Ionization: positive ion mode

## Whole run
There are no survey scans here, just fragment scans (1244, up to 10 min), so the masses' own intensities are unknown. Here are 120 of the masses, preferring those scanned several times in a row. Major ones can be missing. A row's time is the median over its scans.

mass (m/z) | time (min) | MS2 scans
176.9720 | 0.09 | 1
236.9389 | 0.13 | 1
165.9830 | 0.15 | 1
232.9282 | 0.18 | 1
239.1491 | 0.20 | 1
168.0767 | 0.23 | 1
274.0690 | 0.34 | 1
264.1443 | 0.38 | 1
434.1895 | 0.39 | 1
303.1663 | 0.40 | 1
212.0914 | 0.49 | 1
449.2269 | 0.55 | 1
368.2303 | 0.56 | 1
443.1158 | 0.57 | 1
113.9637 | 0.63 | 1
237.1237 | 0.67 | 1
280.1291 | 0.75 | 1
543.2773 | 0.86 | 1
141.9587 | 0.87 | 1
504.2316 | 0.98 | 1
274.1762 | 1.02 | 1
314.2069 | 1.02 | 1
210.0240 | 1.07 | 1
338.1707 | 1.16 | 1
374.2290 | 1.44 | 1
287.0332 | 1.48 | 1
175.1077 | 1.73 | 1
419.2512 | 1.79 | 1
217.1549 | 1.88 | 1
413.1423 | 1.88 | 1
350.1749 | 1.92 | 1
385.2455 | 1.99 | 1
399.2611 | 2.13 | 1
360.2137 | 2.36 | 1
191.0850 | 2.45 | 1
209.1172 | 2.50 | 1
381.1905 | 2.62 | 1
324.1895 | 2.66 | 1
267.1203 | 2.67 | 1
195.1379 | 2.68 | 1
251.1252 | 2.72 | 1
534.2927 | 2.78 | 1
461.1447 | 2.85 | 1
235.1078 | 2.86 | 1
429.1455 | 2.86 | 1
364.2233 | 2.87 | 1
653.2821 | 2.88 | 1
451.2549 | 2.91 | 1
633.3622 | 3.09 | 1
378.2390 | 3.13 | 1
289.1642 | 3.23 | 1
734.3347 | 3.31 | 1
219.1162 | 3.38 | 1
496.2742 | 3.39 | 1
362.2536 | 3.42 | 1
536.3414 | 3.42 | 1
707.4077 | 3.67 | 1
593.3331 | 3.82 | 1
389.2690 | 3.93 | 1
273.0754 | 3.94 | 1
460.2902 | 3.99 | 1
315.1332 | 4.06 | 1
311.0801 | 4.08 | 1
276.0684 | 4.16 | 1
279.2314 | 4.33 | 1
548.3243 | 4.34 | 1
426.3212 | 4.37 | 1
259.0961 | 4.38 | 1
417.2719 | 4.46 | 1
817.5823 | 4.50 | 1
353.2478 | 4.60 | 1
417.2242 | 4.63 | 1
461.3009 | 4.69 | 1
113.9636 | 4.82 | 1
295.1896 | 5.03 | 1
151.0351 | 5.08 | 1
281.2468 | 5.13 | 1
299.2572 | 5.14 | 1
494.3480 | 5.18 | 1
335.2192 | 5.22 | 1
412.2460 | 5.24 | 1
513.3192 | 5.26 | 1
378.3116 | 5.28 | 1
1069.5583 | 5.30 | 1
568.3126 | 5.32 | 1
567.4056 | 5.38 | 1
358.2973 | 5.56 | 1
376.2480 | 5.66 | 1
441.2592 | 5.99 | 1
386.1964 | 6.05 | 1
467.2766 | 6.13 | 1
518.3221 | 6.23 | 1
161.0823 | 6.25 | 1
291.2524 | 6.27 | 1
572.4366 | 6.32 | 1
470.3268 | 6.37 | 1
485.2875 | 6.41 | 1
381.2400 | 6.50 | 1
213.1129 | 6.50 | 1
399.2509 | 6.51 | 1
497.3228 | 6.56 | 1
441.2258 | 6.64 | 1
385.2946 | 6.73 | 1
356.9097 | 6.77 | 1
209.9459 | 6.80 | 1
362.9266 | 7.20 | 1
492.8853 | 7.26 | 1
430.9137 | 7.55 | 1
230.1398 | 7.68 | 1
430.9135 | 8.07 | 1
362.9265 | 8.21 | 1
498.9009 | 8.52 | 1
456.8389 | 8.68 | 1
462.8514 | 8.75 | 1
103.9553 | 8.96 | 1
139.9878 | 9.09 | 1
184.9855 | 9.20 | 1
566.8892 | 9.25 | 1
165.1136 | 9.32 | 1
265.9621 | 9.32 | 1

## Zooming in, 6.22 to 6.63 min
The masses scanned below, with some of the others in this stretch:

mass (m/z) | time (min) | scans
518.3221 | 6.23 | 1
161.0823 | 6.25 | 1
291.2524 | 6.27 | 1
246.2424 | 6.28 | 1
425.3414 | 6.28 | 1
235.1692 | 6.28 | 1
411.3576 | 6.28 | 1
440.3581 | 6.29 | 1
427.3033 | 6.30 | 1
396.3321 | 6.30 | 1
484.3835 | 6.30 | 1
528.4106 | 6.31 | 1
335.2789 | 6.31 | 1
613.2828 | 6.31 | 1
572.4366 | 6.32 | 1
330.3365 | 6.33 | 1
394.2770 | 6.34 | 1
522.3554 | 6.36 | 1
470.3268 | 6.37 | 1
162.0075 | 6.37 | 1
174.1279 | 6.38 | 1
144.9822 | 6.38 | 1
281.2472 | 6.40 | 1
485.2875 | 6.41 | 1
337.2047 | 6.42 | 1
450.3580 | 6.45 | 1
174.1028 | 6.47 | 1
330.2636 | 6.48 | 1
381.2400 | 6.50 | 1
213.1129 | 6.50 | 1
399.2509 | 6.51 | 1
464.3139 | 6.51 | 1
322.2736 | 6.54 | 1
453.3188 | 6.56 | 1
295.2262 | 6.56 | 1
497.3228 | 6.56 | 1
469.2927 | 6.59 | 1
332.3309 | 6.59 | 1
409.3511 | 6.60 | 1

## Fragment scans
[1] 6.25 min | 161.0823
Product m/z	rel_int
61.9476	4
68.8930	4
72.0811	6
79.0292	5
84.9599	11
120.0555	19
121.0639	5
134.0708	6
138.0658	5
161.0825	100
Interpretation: Best ion formula, uncertain: C8H9N4+. Confidence 0.90.
Peak assignments:
  79.0292 C4H3N2+ (C4H6N2 lost)
  120.0555 C6H6N3+ (C2H3N lost)
  121.0639 C6H7N3+•
  134.0708 C7H8N3+ (HCN lost)
  161.0825 C8H9N4+ precursor

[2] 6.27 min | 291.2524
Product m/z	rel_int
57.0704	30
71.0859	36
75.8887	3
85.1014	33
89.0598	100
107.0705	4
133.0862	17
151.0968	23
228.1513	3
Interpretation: Tentatively 2-[2-(2-decoxyethoxy)ethoxy]ethanol, CCCCCCCCCCOCCOCCOCCO or a related isomer (C16H34O4, [M+H]+). Confidence 0.54. Likely class: Organooxygen compounds.
Peak assignments:
  57.0704 C4H9+
  71.0859 C5H11+
  85.1014 C6H13+
  151.0968 C6H15O4+

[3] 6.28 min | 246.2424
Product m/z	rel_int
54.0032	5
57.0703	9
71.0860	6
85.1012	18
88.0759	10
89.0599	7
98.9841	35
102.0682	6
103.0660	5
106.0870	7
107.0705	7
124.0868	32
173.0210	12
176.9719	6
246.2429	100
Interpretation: Best ion formula, uncertain: C14H32NO2+. A better scan would help confirm this.

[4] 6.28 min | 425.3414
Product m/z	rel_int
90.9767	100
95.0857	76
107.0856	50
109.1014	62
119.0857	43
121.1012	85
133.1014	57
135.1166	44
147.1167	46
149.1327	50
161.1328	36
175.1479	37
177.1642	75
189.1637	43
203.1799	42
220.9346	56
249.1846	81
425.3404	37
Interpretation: Ion formula C29H45O2+; adduct and structure open. Confidence 1.00.
Peak assignments:
  95.0857 C7H11+
  107.0856 C8H11+
  109.1014 C8H13+
  119.0857 C9H11+
  121.1012 C9H13+
  133.1014 C10H13+
  135.1166 C10H15+
  147.1167 C11H15+
  149.1327 C11H17+
  161.1328 C12H17+
  175.1479 C13H19+
  177.1642 C13H21+
  189.1637 C14H21+
  203.1799 C15H23+
  249.1846 C16H25O2+
  425.3404 C29H45O2+ precursor

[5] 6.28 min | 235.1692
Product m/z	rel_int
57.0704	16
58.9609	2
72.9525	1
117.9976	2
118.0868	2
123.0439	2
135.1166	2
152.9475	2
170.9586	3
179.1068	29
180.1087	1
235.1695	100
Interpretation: Likely 3,5-Ditert-butyl-4-hydroxybenzaldehyde, CC(C)(C)c1cc(C=O)cc(C(C)(C)C)c1O (C15H22O2, [M+H]+). Confidence 0.75.
Structure candidates for C15H22O2 [M+H]+, most likely first:
  0.75 3,5-Ditert-butyl-4-hydroxybenzaldehyde, CC(C)(C)c1cc(C=O)cc(C(C)(C)C)c1O
  0.06 3,5-Di-tert-butylsalicylaldehyde, CC(C)(C)c1cc(C=O)c(O)c(C(C)(C)C)c1
  0.19 not listed
Peak assignments:
  57.0704 C4H9+ (piece *C(C)(C)C)
  123.0439 C7H7O2+
  135.1166 C10H15+
  179.1068 C11H15O2+ (piece *c1cc(C=O)cc(C(C)(C)C)c1O)
  235.1695 C15H23O2+ precursor

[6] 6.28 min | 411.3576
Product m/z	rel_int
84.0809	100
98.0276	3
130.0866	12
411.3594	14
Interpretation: A weak lead: FA 18:1 amide of lysine, C24H46N2O3, [M+H]+. Confidence 0.51.
Peak assignments:
  84.0809 C5H10N+
  130.0866 C6H12NO2+
  411.3594 C24H47N2O3+ precursor

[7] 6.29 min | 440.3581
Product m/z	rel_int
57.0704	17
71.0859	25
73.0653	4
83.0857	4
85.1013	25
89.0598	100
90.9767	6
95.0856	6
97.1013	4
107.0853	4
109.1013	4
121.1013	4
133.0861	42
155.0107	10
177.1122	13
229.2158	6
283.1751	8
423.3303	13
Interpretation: Tentatively CCCCCCCCCCOCCOCCOCCOCCOCCOCCO or a related isomer (C22H46O7, [M+NH4]+). Confidence 0.62. Likely class: Organooxygen compounds.
Peak assignments:
  57.0704 C4H9+
  71.0859 C5H11+
  73.0653 C4H9O+
  83.0857 C6H11+
  85.1013 C6H13+
  89.0598 C4H9O2+
  95.0856 C7H11+
  121.1013 C9H13+
  133.0861 C6H13O3+
  177.1122 C8H17O4+
  229.2158 C14H29O2+
  283.1751 C12H27O7+
  423.3303 C22H47O7+ (NH3 lost)

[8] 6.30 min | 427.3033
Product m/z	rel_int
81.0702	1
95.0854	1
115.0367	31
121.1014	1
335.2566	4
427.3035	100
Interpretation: Ion formula C22H44NaO6+; adduct and structure open. A better scan would help confirm this. Confidence 0.92.
Peak assignments:
  115.0367 C3H8NaO3+
  335.2566 C19H36NaO3+ (C3H8O3 lost)
  427.3035 C22H44NaO6+ precursor

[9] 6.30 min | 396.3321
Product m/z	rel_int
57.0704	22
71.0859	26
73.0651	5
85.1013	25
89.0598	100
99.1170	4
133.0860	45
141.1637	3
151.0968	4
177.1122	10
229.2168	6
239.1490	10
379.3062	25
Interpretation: Tentatively 2-[2-[2-[2-(2-decoxyethoxy)ethoxy]ethoxy]ethoxy]ethanol, CCCCCCCCCCOCCOCCOCCOCCOCCO or a related isomer (C20H42O6, [M+NH4]+). Confidence 0.53. Likely class: Organooxygen compounds.
Peak assignments:
  57.0704 C4H9+
  71.0859 C5H11+
  73.0651 C4H9O+
  85.1013 C6H13+
  89.0598 C4H9O2+
  99.1170 C7H15+
  133.0860 C6H13O3+
  177.1122 C8H17O4+
  239.1490 C10H23O6+
  379.3062 C20H43O6+ (NH3 lost)

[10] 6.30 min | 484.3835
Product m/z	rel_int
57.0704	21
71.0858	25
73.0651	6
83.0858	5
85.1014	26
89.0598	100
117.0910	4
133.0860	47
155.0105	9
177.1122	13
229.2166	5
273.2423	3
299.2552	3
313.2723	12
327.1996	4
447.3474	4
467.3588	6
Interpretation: Tentatively CCCCCCCCCCOCCOCCOCCOCCOCCOCCOCCO or a related isomer (C24H50O8, [M+NH4]+). Confidence 0.67. Likely class: Organooxygen compounds.
Peak assignments:
  57.0704 C4H9+
  71.0858 C5H11+
  73.0651 C4H9O+
  83.0858 C6H11+
  85.1014 C6H13+
  89.0598 C4H9O2+
  133.0860 C6H13O3+
  177.1122 C8H17O4+
  229.2166 C14H29O2+
  467.3588 C24H51O8+ (NH3 lost)

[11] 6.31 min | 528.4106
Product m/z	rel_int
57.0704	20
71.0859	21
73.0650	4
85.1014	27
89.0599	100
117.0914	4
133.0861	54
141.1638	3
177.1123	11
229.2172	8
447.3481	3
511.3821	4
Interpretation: Likely CCCCCCCCCCOCCOCCOCCOCCOCCOCCOCCOCCO or a close isomer (C26H54O9, [M+NH4]+). Confidence 0.71. Likely class: Organooxygen compounds.
Peak assignments:
  57.0704 C4H9+
  71.0859 C5H11+
  85.1014 C6H13+
  89.0599 C4H9O2+
  117.0914 C6H13O2+
  133.0861 C6H13O3+
  177.1123 C8H17O4+
  229.2172 C14H29O2+

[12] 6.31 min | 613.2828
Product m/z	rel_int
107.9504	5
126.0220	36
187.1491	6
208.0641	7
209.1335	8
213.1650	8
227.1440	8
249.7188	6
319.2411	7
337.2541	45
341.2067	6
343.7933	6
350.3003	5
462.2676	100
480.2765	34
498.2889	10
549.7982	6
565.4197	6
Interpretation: Ion formula C26H49N2O10S2+; adduct and structure open. Confidence 0.99. Likely class: Steroids and steroid derivatives.
Peak assignments:
  126.0220 C2H8NO3S+
  187.1491 C14H19+
  208.0641 C7H14NO4S+
  209.1335 C16H17+
  213.1650 C16H21+
  227.1440 C16H19O+
  337.2541 C24H33O+

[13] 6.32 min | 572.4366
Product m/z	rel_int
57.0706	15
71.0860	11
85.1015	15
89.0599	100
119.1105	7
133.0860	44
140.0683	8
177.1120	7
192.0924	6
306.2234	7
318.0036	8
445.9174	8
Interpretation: Tentatively CCCCCCCCCCOCCOCCOCCOCCOCCOCCOCCOCCOCCO or a related isomer (C28H58O10, [M+NH4]+). Confidence 0.51. Likely class: Organooxygen compounds.
Peak assignments:
  57.0706 C4H9+
  71.0860 C5H11+
  85.1015 C6H13+
  89.0599 C4H9O2+
  133.0860 C6H13O3+
  177.1120 C8H17O4+
  306.2234 C22H28N+

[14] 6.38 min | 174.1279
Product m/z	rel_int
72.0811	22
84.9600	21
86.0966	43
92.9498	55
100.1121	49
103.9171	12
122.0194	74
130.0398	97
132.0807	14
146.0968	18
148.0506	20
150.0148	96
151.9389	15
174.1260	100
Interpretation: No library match. No confident formula. Mass differences fit C2H4 to 146.0968, C3H6 to 132.0807. Low-mass fragments fit 146.0968 C10H12N+, 132.0807 C9H10N+.

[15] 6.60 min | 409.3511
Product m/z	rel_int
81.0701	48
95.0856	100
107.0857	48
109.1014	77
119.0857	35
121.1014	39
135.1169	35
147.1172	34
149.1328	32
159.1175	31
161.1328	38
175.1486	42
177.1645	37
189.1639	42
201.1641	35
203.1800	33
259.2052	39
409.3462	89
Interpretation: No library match. No confident formula. Low-mass fragments fit 161.1328 C12H17+, 159.1175 C12H15+, 149.1328 C11H17+, 147.1172 C11H15+, 135.1169 C10H15+, 121.1014 C9H13+, 119.0857 C9H11+, 109.1014 C8H13+, 107.0857 C8H11+, 95.0856 C7H11+, 81.0701 C6H9+.

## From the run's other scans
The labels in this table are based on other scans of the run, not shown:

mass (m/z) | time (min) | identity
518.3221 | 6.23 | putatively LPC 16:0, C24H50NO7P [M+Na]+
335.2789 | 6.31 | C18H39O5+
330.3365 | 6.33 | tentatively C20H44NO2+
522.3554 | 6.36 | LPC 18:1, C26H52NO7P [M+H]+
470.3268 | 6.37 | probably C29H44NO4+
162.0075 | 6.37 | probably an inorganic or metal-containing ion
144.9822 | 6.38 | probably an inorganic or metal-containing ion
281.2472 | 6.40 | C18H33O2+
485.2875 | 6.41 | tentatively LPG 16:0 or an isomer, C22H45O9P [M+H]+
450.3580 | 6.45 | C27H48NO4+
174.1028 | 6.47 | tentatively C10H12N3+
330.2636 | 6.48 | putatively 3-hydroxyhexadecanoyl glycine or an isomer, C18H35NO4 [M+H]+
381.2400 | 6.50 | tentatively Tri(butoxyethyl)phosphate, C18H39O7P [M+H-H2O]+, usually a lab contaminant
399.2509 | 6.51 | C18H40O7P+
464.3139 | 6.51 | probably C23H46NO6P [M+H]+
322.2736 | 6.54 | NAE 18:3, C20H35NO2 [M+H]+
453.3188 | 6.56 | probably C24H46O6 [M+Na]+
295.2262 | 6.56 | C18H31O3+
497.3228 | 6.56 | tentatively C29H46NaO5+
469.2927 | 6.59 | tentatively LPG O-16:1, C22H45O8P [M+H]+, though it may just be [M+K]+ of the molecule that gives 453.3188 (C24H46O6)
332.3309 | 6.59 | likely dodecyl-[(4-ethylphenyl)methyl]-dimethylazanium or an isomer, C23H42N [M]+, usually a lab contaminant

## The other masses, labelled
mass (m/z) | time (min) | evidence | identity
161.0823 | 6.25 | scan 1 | tentatively C8H9N4+
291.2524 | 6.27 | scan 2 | tentatively 2-[2-(2-decoxyethoxy)ethoxy]ethanol or an isomer, C16H34O4 [M+H]+, usually a lab contaminant
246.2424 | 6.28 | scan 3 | tentatively C14H32NO2+
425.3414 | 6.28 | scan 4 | C29H45O2+
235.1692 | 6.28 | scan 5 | likely 3,5-Ditert-butyl-4-hydroxybenzaldehyde, C15H22O2 [M+H]+, usually a lab contaminant
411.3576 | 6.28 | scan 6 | tentatively FA 18:1 amide of lysine, C24H46N2O3 [M+H]+
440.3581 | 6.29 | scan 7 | tentatively CCCCCCCCCCOCCOCCOCCOCCOCCOCCO or an isomer, C22H46O7 [M+NH4]+, usually a lab contaminant
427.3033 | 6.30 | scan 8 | probably C22H44NaO6+
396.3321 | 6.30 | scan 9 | tentatively 2-[2-[2-[2-(2-decoxyethoxy)ethoxy]ethoxy]ethoxy]ethanol or an isomer, C20H42O6 [M+NH4]+, usually a lab contaminant
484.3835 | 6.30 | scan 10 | tentatively CCCCCCCCCCOCCOCCOCCOCCOCCOCCOCCO or an isomer, C24H50O8 [M+NH4]+, usually a lab contaminant
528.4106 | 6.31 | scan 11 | likely CCCCCCCCCCOCCOCCOCCOCCOCCOCCOCCOCCO or an isomer, C26H54O9 [M+NH4]+, usually a lab contaminant
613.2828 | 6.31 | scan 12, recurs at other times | C26H49N2O10S2+ (perhaps background, or a peak's tail)
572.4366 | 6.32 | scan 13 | tentatively CCCCCCCCCCOCCOCCOCCOCCOCCOCCOCCOCCOCCO or an isomer, C28H58O10 [M+NH4]+, usually a lab contaminant
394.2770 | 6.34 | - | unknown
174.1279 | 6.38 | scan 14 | unknown
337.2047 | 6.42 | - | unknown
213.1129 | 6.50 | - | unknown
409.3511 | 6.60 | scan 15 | unknown